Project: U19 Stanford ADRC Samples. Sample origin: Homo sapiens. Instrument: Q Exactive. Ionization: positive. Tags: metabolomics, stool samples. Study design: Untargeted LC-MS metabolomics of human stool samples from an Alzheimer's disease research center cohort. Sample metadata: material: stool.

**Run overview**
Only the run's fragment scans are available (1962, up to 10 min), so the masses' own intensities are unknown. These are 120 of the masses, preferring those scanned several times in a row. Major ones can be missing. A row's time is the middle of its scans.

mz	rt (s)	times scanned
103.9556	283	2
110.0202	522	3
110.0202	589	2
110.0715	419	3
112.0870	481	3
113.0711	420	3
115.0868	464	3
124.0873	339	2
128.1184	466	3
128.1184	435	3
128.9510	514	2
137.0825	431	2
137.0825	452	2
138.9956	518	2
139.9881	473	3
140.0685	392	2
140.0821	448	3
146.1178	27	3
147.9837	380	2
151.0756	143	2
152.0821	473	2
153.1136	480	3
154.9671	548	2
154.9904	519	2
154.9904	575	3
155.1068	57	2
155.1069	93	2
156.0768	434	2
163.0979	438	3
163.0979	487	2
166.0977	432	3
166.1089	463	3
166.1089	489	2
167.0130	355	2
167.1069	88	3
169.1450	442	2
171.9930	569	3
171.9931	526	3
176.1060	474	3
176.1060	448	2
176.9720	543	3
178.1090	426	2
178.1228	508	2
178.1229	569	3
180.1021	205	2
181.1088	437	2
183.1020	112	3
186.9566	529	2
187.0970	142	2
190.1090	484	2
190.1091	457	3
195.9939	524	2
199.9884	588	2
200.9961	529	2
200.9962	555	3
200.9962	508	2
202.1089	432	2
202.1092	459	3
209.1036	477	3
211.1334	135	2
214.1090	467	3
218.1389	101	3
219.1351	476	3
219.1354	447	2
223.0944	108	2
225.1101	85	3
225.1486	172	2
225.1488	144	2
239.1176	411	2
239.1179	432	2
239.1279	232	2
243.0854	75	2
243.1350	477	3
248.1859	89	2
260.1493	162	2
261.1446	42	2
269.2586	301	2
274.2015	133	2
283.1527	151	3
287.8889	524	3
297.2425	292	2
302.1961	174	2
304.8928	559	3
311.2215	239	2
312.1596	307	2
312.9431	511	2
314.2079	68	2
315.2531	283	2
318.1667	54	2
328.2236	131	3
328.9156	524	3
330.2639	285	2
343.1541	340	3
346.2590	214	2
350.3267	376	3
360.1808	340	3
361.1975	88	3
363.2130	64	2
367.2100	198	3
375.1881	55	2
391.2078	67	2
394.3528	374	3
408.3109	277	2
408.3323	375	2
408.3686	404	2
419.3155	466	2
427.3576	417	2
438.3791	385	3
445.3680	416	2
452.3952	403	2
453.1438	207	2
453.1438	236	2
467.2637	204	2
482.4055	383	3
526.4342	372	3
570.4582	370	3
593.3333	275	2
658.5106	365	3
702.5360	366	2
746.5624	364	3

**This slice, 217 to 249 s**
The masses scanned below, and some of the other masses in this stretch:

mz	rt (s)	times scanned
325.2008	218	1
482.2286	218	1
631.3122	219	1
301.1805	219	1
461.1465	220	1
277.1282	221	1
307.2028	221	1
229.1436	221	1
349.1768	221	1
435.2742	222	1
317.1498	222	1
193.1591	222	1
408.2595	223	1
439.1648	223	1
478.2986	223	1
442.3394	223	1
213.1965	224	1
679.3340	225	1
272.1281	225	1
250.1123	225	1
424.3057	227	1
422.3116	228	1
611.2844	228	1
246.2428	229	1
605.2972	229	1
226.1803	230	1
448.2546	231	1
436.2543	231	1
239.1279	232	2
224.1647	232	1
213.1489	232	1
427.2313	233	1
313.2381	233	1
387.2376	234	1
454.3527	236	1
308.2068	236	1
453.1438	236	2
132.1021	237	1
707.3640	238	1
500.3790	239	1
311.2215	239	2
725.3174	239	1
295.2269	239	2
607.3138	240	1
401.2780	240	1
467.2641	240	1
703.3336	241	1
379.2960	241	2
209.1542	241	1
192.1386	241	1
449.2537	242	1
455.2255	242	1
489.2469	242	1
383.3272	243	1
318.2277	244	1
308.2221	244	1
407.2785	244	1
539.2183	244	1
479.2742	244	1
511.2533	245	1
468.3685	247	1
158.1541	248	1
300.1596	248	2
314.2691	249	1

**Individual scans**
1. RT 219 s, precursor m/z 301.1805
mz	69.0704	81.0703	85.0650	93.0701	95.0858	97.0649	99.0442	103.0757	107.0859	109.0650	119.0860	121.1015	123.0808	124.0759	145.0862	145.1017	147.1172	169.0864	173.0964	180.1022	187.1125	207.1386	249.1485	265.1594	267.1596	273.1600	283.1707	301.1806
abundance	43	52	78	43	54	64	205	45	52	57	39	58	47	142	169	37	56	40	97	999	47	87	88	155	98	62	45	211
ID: Best ion formula, uncertain: C19H25O3+.

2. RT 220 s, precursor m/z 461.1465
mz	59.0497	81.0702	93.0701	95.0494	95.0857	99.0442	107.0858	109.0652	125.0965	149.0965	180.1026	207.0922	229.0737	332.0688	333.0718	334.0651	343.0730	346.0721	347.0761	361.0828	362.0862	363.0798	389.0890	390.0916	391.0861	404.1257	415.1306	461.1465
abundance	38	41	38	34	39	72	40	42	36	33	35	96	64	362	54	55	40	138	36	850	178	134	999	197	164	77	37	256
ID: Best ion formula, uncertain: C22H23ClN6NaO2+. Estimated probability 0.62.
Peaks:
  81.0702 C6H9+
  99.0442 C5H7O2+
  107.0858 C8H11+
  109.0652 C7H9O+
  332.0688 C16H12ClN5Na+
  343.0730 C18H13ClN4Na+
  346.0721 C18H14ClN3NaO+
  361.0828 C18H15ClN4NaO+
  389.0890 C18H15ClN6NaO+
  404.1257 C20H20ClN5NaO+
  461.1465 C22H23ClN6NaO2+ (precursor)

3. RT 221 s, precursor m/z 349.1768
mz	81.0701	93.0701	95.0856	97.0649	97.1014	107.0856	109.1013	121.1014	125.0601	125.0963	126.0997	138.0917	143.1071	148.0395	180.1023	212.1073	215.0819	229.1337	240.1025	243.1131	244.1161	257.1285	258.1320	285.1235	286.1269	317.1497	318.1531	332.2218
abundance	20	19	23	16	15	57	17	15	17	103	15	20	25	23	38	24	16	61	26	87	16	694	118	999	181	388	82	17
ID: Likely formula C18H24N2O5 ([M+H]+, ion C18H25N2O5+). Estimated probability 0.92.
Peaks:
  107.0856 C8H11+
  125.0963 C8H13O+
  229.1337 C14H17N2O+
  243.1131 C14H15N2O2+
  257.1285 C15H17N2O2+
  285.1235 C16H17N2O3+
  317.1497 C17H21N2O4+

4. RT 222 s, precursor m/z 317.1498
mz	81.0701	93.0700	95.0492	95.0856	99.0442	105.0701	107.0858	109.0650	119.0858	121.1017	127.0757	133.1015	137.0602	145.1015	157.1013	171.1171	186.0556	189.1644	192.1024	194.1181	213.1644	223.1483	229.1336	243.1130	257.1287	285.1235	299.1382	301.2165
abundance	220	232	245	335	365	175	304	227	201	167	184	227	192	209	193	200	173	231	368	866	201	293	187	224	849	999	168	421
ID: The ion is C17H21N2O4+. Estimated probability 0.92.
Peaks:
  81.0701 C6H9+
  93.0700 C7H9+
  95.0492 C6H7O+
  95.0856 C7H11+
  99.0442 C5H7O2+
  105.0701 C8H9+
  107.0858 C8H11+
  109.0650 C7H9O+
  119.0858 C9H11+
  121.1017 C9H13+
  127.0757 C7H11O2+
  133.1015 C10H13+
  137.0602 C8H9O2+
  145.1015 C11H13+
  157.1013 C12H13+
  171.1171 C13H15+
  186.0556 C11H8NO2+
  189.1644 C14H21+
  192.1024 C11H14NO2+
  194.1181 C11H16NO2+
  213.1644 C16H21+
  229.1336 C14H17N2O+
  243.1130 C14H15N2O2+
  257.1287 C15H17N2O2+
  285.1235 C16H17N2O3+

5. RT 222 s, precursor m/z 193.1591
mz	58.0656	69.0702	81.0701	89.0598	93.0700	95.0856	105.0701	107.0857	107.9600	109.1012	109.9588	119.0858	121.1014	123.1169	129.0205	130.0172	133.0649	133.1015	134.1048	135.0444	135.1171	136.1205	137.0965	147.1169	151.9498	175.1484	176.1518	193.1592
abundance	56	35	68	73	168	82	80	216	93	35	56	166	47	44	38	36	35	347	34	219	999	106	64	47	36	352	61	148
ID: The ion is C13H21O+. Estimated probability 1.00. Class: Prenol lipids.
Candidates, with the chance of each:
  0.15 Ionone, CC(=O)C=CC1C(C)=CCCC1(C)C as [M+H]+
  0.03 4-(6,6-dimethyl-2-bicyclo[3.1.1]hept-2-enyl)butan-2-one, CC(=O)CCC1=CCC2CC1C2(C)C as [M+H]+
  0.03 C=C1CCC(O)C(C)(C)C1CCC(C)=O as [M+H-H2O]+
  0.79 something else
Peaks:
  81.0701 C6H9+
  93.0700 C7H9+
  95.0856 C7H11+
  105.0701 C8H9+
  107.0857 C8H11+
  119.0858 C9H11+
  121.1014 C9H13+
  123.1169 C9H15+
  133.1015 C10H13+
  135.1171 C10H15+
  137.0965 C9H13O+
  147.1169 C11H15+
  175.1484 C13H19+
  193.1592 C13H21O+ (precursor)

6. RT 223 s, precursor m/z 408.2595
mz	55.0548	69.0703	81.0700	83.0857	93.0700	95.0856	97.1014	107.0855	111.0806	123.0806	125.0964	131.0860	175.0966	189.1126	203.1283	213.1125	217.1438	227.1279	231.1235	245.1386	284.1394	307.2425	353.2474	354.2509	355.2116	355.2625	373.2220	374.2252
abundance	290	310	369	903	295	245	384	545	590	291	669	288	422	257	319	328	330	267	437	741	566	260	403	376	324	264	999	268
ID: Likely formula C19H34O8 ([M+NH4]+, ion C19H38NO8+). Estimated probability 0.94.
Peaks:
  55.0548 C4H7+
  69.0703 C5H9+
  81.0700 C6H9+
  83.0857 C6H11+
  93.0700 C7H9+
  95.0856 C7H11+
  97.1014 C7H13+
  107.0855 C8H11+
  111.0806 C7H11O+
  123.0806 C8H11O+
  125.0964 C8H13O+
  131.0860 C10H11+
  175.0966 C8H15O4+
  189.1126 C9H17O4+
  203.1283 C10H19O4+
  213.1125 C11H17O4+
  217.1438 C11H21O4+
  231.1235 C11H19O5+
  245.1386 C12H21O5+
  355.2116 C19H31O6+
  373.2220 C19H33O7+

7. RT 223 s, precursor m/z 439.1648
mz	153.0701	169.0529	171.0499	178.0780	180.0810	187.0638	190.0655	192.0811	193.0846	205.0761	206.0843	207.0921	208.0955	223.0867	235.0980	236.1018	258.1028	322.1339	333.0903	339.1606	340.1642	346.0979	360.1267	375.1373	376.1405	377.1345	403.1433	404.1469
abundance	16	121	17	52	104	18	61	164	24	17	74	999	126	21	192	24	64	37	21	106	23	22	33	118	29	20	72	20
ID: Tentatively CC(O)CCc1nc(Cl)c(CO)n1Cc1ccc(-c2ccccc2-c2nn[nH]n2)cc1 or a related isomer (C22H23ClN6O2, [M+H]+). Estimated probability 0.52.
Candidates for C22H23ClN6O2 [M+H]+, with the chance of each:
  0.41 CC(O)CCc1nc(Cl)c(CO)n1Cc1ccc(-c2ccccc2-c2nn[nH]n2)cc1
  0.06 CCCC(O)c1nc(Cl)c(CO)n1Cc1ccc(-c2ccccc2-c2nn[nH]n2)cc1
  0.53 something else
Peaks:
  169.0529 C8H10ClN2+
  180.0810 C13H10N+
  190.0655 C14H8N+
  192.0811 C14H10N+
  207.0921 C14H11N2+
  235.0980 C14H11N4+
  258.1028 C17H12N3+
  339.1606 C22H19N4+
  403.1433 C22H20ClN6+

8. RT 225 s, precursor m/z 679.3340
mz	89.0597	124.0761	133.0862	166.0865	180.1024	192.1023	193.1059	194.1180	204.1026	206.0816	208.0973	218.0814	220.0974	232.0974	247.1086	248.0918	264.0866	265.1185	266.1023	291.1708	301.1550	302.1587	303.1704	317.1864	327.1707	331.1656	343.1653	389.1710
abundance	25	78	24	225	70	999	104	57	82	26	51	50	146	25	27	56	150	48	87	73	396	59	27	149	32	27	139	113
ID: By mass alone: 124.0761 C7H10NO+. Candidate ion formulas, none certain: C36H47N4O9+ 0.12.

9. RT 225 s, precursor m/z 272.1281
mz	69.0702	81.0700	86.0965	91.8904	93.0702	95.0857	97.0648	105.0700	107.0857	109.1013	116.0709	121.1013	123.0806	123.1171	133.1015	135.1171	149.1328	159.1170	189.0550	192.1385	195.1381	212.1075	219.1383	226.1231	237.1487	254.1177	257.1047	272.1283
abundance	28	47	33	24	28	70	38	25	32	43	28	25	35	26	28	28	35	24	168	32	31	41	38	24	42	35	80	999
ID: The ion is C16H18NO3+. Estimated probability 0.98.
Peaks:
  69.0702 C5H9+
  81.0700 C6H9+
  86.0965 C5H12N+
  93.0702 C7H9+
  95.0857 C7H11+
  97.0648 C6H9O+
  105.0700 C8H9+
  107.0857 C8H11+
  109.1013 C8H13+
  116.0709 C5H10NO2+
  121.1013 C9H13+
  123.0806 C8H11O+
  133.1015 C10H13+
  135.1171 C10H15+
  159.1170 C12H15+
  189.0550 C11H9O3+
  212.1075 C14H14NO+
  226.1231 C15H16NO+
  254.1177 C16H16NO2+
  257.1047 C15H15NO3+•
  272.1283 C16H18NO3+ (precursor)

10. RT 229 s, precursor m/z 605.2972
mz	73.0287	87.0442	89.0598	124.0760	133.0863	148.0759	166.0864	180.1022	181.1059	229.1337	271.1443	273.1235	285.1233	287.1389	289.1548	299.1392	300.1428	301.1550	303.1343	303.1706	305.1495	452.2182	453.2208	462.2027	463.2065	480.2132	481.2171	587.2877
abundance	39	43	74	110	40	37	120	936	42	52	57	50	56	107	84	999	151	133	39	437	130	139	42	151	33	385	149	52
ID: Likely formula C33H40N4O7 ([M+H]+, ion C33H41N4O7+). Estimated probability 0.95.
Peaks:
  87.0442 C4H7O2+
  124.0760 C7H10NO+
  166.0864 C9H12NO2+
  180.1022 C10H14NO2+
  229.1337 C14H17N2O+
  271.1443 C16H19N2O2+
  273.1235 C15H17N2O3+
  285.1233 C16H17N2O3+
  287.1389 C16H19N2O3+
  289.1548 C16H21N2O3+
  299.1392 C17H19N2O3+
  301.1550 C17H21N2O3+
  303.1706 C17H23N2O3+
  305.1495 C16H21N2O4+
  452.2182 C25H30N3O5+
  462.2027 C26H28N3O5+
  480.2132 C26H30N3O6+
  587.2877 C33H39N4O6+

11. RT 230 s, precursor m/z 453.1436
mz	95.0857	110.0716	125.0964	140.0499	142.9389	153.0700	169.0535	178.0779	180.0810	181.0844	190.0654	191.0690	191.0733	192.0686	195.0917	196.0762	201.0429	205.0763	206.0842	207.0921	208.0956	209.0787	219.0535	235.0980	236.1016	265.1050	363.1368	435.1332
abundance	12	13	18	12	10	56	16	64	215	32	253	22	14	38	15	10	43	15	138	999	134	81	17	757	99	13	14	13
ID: The ion is C22H22ClN6O3+. Estimated probability 0.93.
Peaks:
  153.0700 C12H9+
  180.0810 C13H10N+
  190.0654 C14H8N+
  201.0429 C8H10ClN2O2+
  206.0842 C14H10N2+•
  207.0921 C14H11N2+
  209.0787 C7H9N6O2+
  235.0980 C14H11N4+

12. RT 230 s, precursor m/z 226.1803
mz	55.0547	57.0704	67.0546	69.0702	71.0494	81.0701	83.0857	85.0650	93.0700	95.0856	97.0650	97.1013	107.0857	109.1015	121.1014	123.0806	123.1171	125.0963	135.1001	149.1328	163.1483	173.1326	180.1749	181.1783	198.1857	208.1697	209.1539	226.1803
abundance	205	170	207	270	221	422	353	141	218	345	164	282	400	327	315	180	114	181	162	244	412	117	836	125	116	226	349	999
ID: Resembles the [M+H-H2O]+ spectrum of FA 13:1;O2 (m/z 227.1642); the precursor differs by +HN -O. That gives C13H24NO2+. The formula is firmer than the structure.
Peaks:
  55.0547 C4H7+
  57.0704 C4H9+
  67.0546 C5H7+
  69.0702 C5H9+
  71.0494 C4H7O+
  81.0701 C6H9+
  83.0857 C6H11+
  85.0650 C5H9O+
  93.0700 C7H9+
  95.0856 C7H11+
  97.0650 C6H9O+
  97.1013 C7H13+
  107.0857 C8H11+
  109.1015 C8H13+
  121.1014 C9H13+
  123.1171 C9H15+
  125.0963 C8H13O+
  163.1483 C12H19+
  180.1749 C12H22N+
  226.1803 C13H24NO2+ (precursor)

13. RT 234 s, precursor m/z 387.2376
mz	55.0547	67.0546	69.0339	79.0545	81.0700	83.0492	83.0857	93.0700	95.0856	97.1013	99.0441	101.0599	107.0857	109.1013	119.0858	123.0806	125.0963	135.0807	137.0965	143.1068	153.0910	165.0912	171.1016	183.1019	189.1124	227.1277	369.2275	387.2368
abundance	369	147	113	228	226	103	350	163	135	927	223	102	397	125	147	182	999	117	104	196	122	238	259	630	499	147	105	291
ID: The ion is C20H35O7+. Estimated probability 1.00.
Peaks:
  55.0547 C4H7+
  67.0546 C5H7+
  69.0339 C4H5O+
  79.0545 C6H7+
  81.0700 C6H9+
  83.0492 C5H7O+
  83.0857 C6H11+
  93.0700 C7H9+
  95.0856 C7H11+
  97.1013 C7H13+
  99.0441 C5H7O2+
  101.0599 C5H9O2+
  107.0857 C8H11+
  109.1013 C8H13+
  119.0858 C9H11+
  123.0806 C8H11O+
  125.0963 C8H13O+
  135.0807 C9H11O+
  137.0965 C9H13O+
  143.1068 C8H15O2+
  153.0910 C9H13O2+
  165.0912 C10H13O2+
  171.1016 C9H15O3+
  183.1019 C10H15O3+
  189.1124 C9H17O4+
  227.1277 C12H19O4+
  369.2275 C20H33O6+
  387.2368 C20H35O7+ (precursor)

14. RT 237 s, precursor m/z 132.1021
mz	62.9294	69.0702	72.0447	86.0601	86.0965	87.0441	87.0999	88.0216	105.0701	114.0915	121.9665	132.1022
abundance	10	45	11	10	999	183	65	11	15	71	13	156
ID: Likely formula C6H13NO2 ([M+H]+, ion C6H14NO2+). Estimated probability 0.96. Class: Carboxylic acids and derivatives.
Candidates for C6H13NO2 [M+H]+, with the chance of each:
  0.05 2-(propylamino)propanoic acid, CCCNC(C)C(=O)O
  0.05 Leucine, CC(C)CC(N)C(=O)O
  0.90 something else
Peaks:
  69.0702 C5H9+
  86.0965 C5H12N+
  87.0441 C4H7O2+
  114.0915 C6H12NO+
  132.1022 C6H14NO2+ (precursor)

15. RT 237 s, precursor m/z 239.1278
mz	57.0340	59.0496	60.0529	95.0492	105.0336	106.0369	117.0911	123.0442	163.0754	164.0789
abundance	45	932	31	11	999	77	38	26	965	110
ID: Likely formula C13H18O4 ([M+H]+, ion C13H19O4+). Estimated probability 0.99. Class: Benzene and substituted derivatives.
Candidates for C13H18O4 [M+H]+, with the chance of each:
  0.05 1-(1-hydroxypropan-2-yloxy)propan-2-yl benzoate, CC(CO)OCC(C)OC(=O)c1ccccc1
  0.04 3-(3-hydroxypropoxy)propyl benzoate, O=C(OCCCOCCCO)c1ccccc1
  0.03 1-(2-hydroxypropoxy)propan-2-yl benzoate, CC(O)COCC(C)OC(=O)c1ccccc1
  0.88 something else
Peaks:
  57.0340 C3H5O+
  59.0496 C3H7O+
  105.0336 C7H5O+
  163.0754 C10H11O2+

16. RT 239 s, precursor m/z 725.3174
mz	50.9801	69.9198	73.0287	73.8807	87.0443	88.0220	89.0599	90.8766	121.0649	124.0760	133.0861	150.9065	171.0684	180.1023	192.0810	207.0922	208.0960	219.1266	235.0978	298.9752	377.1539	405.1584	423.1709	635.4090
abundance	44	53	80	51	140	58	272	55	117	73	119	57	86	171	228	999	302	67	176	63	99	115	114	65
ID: By mass alone: 133.0861 C6H13O3+, 124.0760 C7H10NO+, 121.0649 C8H9O+, 89.0599 C4H9O2+, 87.0443 C4H7O2+, 73.0287 C3H5O2+.

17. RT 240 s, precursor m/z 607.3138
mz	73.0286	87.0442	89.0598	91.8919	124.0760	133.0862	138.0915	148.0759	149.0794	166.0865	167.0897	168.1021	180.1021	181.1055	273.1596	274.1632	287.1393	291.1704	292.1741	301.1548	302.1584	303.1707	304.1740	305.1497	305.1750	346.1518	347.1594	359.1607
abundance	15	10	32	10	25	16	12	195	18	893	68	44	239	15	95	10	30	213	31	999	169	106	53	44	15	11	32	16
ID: Likely formula C33H42N4O7 ([M+H]+, ion C33H43N4O7+). Estimated probability 0.96.
Peaks:
  148.0759 C9H10NO+
  166.0865 C9H12NO2+
  168.1021 C9H14NO2+
  180.1021 C10H14NO2+
  273.1596 C16H21N2O2+
  291.1704 C16H23N2O3+
  301.1548 C17H21N2O3+
  303.1707 C17H23N2O3+
  305.1497 C16H21N2O4+

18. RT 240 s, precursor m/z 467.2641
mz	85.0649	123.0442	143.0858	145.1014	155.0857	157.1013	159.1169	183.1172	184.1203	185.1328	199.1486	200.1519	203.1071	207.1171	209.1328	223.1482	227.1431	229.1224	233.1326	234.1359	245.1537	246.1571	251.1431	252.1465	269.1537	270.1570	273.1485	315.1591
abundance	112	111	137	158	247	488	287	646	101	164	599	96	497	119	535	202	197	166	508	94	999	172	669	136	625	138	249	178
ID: Likely formula C25H38O8 ([M+H]+, ion C25H39O8+). Estimated probability 0.96.
Peaks:
  85.0649 C5H9O+
  123.0442 C7H7O2+
  143.0858 C11H11+
  145.1014 C11H13+
  155.0857 C12H11+
  157.1013 C12H13+
  159.1169 C12H15+
  183.1172 C14H15+
  185.1328 C14H17+
  199.1486 C15H19+
  203.1071 C13H15O2+
  207.1171 C16H15+
  209.1328 C16H17+
  223.1482 C17H19+
  227.1431 C16H19O+
  229.1224 C15H17O2+
  233.1326 C18H17+
  245.1537 C16H21O2+
  251.1431 C18H19O+
  273.1485 C17H21O3+

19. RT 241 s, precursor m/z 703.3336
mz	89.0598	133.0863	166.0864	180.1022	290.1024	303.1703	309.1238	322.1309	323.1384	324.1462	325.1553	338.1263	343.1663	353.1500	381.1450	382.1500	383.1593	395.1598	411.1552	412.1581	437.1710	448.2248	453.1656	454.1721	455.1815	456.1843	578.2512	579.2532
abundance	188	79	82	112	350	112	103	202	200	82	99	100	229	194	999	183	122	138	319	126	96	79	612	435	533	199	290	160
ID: By mass alone: 133.0863 C6H13O3+, 89.0598 C4H9O2+.

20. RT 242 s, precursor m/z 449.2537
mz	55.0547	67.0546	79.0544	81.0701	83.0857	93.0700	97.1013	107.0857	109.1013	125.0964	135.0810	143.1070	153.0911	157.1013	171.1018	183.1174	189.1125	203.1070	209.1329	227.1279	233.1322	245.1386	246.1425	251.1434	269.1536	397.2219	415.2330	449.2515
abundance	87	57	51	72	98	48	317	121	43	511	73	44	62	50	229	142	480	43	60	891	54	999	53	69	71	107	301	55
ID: Best ion formula, uncertain: C25H37O7+. Estimated probability 0.78.
Peaks:
  55.0547 C4H7+
  67.0546 C5H7+
  79.0544 C6H7+
  81.0701 C6H9+
  83.0857 C6H11+
  93.0700 C7H9+
  97.1013 C7H13+
  107.0857 C8H11+
  109.1013 C8H13+
  125.0964 C8H13O+
  135.0810 C9H11O+
  143.1070 C8H15O2+
  153.0911 C9H13O2+
  157.1013 C12H13+
  171.1018 C9H15O3+
  183.1174 C14H15+
  189.1125 C9H17O4+
  203.1070 C13H15O2+
  209.1329 C16H17+
  227.1279 C12H19O4+
  233.1322 C18H17+
  245.1386 C12H21O5+
  269.1536 C18H21O2+
  397.2219 C21H33O7+
  449.2515 C25H37O7+ (precursor)

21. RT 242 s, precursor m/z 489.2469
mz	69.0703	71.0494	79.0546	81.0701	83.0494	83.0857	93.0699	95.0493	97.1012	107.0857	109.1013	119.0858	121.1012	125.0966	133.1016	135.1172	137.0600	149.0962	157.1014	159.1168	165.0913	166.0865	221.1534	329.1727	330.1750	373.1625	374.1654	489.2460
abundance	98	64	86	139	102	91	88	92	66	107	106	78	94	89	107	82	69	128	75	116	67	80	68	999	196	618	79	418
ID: Elutes with scan 18, and the two masses fit one molecule, C25H38O8, as [M+H]+ there and [M+Na]+ here. So this ion is probably C25H38NaO8+.
Peaks:
  69.0703 C5H9+
  71.0494 C4H7O+
  79.0546 C6H7+
  81.0701 C6H9+
  83.0494 C5H7O+
  83.0857 C6H11+
  93.0699 C7H9+
  95.0493 C6H7O+
  97.1012 C7H13+
  107.0857 C8H11+
  109.1013 C8H13+
  119.0858 C9H11+
  121.1012 C9H13+
  125.0966 C8H13O+
  133.1016 C10H13+
  135.1172 C10H15+
  137.0600 C8H9O2+
  149.0962 C10H13O+
  157.1014 C12H13+
  159.1168 C12H15+
  165.0913 C10H13O2+
  221.1534 C14H21O2+
  329.1727 C18H26NaO4+
  373.1625 C19H26NaO6+
  489.2460 C25H38NaO8+ (precursor)

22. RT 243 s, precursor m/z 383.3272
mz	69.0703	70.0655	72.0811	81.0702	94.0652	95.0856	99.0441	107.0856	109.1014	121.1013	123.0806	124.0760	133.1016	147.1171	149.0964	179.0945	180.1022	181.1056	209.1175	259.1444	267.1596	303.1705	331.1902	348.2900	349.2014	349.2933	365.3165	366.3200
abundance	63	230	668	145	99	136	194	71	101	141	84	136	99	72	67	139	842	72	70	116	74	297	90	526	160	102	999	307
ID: Likely formula C22H42N2O3 ([M+H]+, ion C22H43N2O3+). Estimated probability 0.78.
Peaks:
  69.0703 C5H9+
  70.0655 C4H8N+
  72.0811 C4H10N+
  81.0702 C6H9+
  94.0652 C6H8N+
  95.0856 C7H11+
  99.0441 C5H7O2+
  107.0856 C8H11+
  109.1014 C8H13+
  121.1013 C9H13+
  123.0806 C8H11O+
  124.0760 C7H10NO+
  133.1016 C10H13+
  147.1171 C11H15+
  149.0964 C10H13O+
  179.0945 C10H13NO2+•
  180.1022 C10H14NO2+
  209.1175 C12H17O3+
  348.2900 C22H38NO2+
  365.3165 C22H41N2O2+

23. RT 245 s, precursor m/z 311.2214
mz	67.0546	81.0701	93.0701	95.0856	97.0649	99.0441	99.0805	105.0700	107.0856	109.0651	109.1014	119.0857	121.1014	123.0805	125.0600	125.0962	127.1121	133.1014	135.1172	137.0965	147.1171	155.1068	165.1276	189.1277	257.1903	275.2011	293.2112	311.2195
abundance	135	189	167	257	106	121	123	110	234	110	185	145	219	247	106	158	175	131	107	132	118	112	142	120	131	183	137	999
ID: [M+H-H2O]+ of C18H32O5. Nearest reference: FA 18:2;O3; the fit is partial.
Peaks:
  67.0546 C5H7+
  81.0701 C6H9+
  93.0701 C7H9+
  95.0856 C7H11+
  97.0649 C6H9O+
  105.0700 C8H9+
  107.0856 C8H11+
  109.0651 C7H9O+
  109.1014 C8H13+
  119.0857 C9H11+
  121.1014 C9H13+
  123.0805 C8H11O+
  125.0962 C8H13O+
  133.1014 C10H13+
  135.1172 C10H15+
  137.0965 C9H13O+
  147.1171 C11H15+
  165.1276 C11H17O+
  257.1903 C18H25O+
  275.2011 C18H27O2+
  293.2112 C18H29O3+
  311.2195 C18H31O4+ (precursor)

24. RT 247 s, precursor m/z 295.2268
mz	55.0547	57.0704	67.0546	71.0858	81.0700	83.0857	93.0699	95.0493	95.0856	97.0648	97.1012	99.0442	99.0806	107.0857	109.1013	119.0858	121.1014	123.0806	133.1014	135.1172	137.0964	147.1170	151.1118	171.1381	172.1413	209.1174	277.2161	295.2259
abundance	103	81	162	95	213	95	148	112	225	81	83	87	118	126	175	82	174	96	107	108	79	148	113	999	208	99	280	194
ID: The ion is C18H31O3+. Estimated probability 1.00.
Peaks:
  55.0547 C4H7+
  57.0704 C4H9+
  67.0546 C5H7+
  71.0858 C5H11+
  81.0700 C6H9+
  83.0857 C6H11+
  93.0699 C7H9+
  95.0493 C6H7O+
  95.0856 C7H11+
  97.0648 C6H9O+
  97.1012 C7H13+
  99.0442 C5H7O2+
  99.0806 C6H11O+
  107.0857 C8H11+
  109.1013 C8H13+
  119.0858 C9H11+
  121.1014 C9H13+
  123.0806 C8H11O+
  133.1014 C10H13+
  135.1172 C10H15+
  137.0964 C9H13O+
  147.1170 C11H15+
  151.1118 C10H15O+
  171.1381 C10H19O2+
  209.1174 C12H17O3+
  277.2161 C18H29O2+
  295.2259 C18H31O3+ (precursor)

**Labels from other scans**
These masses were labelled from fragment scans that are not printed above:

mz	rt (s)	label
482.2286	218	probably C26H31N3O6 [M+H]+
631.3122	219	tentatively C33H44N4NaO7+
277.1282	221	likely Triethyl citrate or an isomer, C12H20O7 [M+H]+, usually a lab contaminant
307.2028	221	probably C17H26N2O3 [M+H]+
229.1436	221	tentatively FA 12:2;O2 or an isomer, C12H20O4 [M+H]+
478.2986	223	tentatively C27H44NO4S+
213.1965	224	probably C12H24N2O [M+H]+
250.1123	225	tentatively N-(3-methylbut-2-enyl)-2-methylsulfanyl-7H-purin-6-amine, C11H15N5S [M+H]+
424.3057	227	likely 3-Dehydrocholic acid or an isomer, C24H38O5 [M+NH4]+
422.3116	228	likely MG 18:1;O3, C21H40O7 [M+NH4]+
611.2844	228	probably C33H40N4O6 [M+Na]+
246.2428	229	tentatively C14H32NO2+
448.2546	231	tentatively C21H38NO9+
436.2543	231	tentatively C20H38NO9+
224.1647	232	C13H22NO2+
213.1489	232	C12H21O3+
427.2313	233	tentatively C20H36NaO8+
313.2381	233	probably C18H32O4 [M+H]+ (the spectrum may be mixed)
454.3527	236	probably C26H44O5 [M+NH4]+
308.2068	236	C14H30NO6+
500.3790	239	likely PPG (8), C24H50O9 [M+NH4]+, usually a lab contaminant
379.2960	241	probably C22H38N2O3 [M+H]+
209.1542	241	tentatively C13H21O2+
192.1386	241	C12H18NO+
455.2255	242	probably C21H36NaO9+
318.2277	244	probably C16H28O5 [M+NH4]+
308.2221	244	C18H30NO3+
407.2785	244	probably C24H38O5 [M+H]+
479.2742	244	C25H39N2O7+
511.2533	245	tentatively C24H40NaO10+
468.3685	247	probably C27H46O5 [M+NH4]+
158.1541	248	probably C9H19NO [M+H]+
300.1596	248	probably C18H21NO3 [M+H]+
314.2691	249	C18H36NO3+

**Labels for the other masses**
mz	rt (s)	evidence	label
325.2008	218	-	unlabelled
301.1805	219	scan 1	tentatively C19H25O3+
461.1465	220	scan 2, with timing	probably [M+Na]+ of the molecule that gives 439.1648 (C22H23ClN6O2)
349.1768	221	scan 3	probably C18H24N2O5 [M+H]+
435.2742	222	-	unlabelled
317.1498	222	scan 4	C17H21N2O4+
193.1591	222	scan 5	C13H21O+
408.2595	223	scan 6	probably C19H34O8 [M+NH4]+
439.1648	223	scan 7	tentatively CC(O)CCc1nc(Cl)c(CO)n1Cc1ccc(-c2ccccc2-c2nn[nH]n2)cc1 or an isomer, C22H23ClN6O2 [M+H]+
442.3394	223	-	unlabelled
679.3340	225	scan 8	unlabelled
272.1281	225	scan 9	C16H18NO3+
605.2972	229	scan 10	probably C33H40N4O7 [M+H]+
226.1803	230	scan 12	C13H24NO2+
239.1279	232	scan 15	probably C13H18O4 [M+H]+
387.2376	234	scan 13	C20H35O7+
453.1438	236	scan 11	C22H22ClN6O3+
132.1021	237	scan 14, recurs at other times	probably C6H13NO2 [M+H]+ (perhaps background, or a peak's tail)
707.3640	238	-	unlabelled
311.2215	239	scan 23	tentatively FA 18:2;O3 or an isomer, C18H32O5 [M+H-H2O]+
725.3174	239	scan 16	unlabelled
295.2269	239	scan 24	C18H31O3+
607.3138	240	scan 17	probably C33H42N4O7 [M+H]+
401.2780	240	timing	probably [M+Na]+ of the molecule that gives 379.2960 (C22H38N2O3)
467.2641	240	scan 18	probably C25H38O8 [M+H]+
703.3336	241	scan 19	unlabelled
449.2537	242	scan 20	tentatively C25H37O7+
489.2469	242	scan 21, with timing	probably [M+Na]+ of the molecule that gives 467.2641 (C25H38O8)
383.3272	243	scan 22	probably C22H42N2O3 [M+H]+
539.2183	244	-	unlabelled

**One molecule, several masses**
- At 223 s, 2 masses probably come from one molecule, tentatively CC(O)CCc1nc(Cl)c(CO)n1Cc1ccc(-c2ccccc2-c2nn[nH]n2)cc1 or an isomer (C22H23ClN6O2): 439.1648 [M+H]+ and 461.1465 [M+Na]+.
- At 240 s, 2 masses probably come from one molecule, C25H38O8: 467.2641 [M+H]+ and 489.2469 [M+Na]+.
- At 241 s, 2 masses probably come from one molecule, C22H38N2O3: 379.2960 [M+H]+ and 401.2780 [M+Na]+.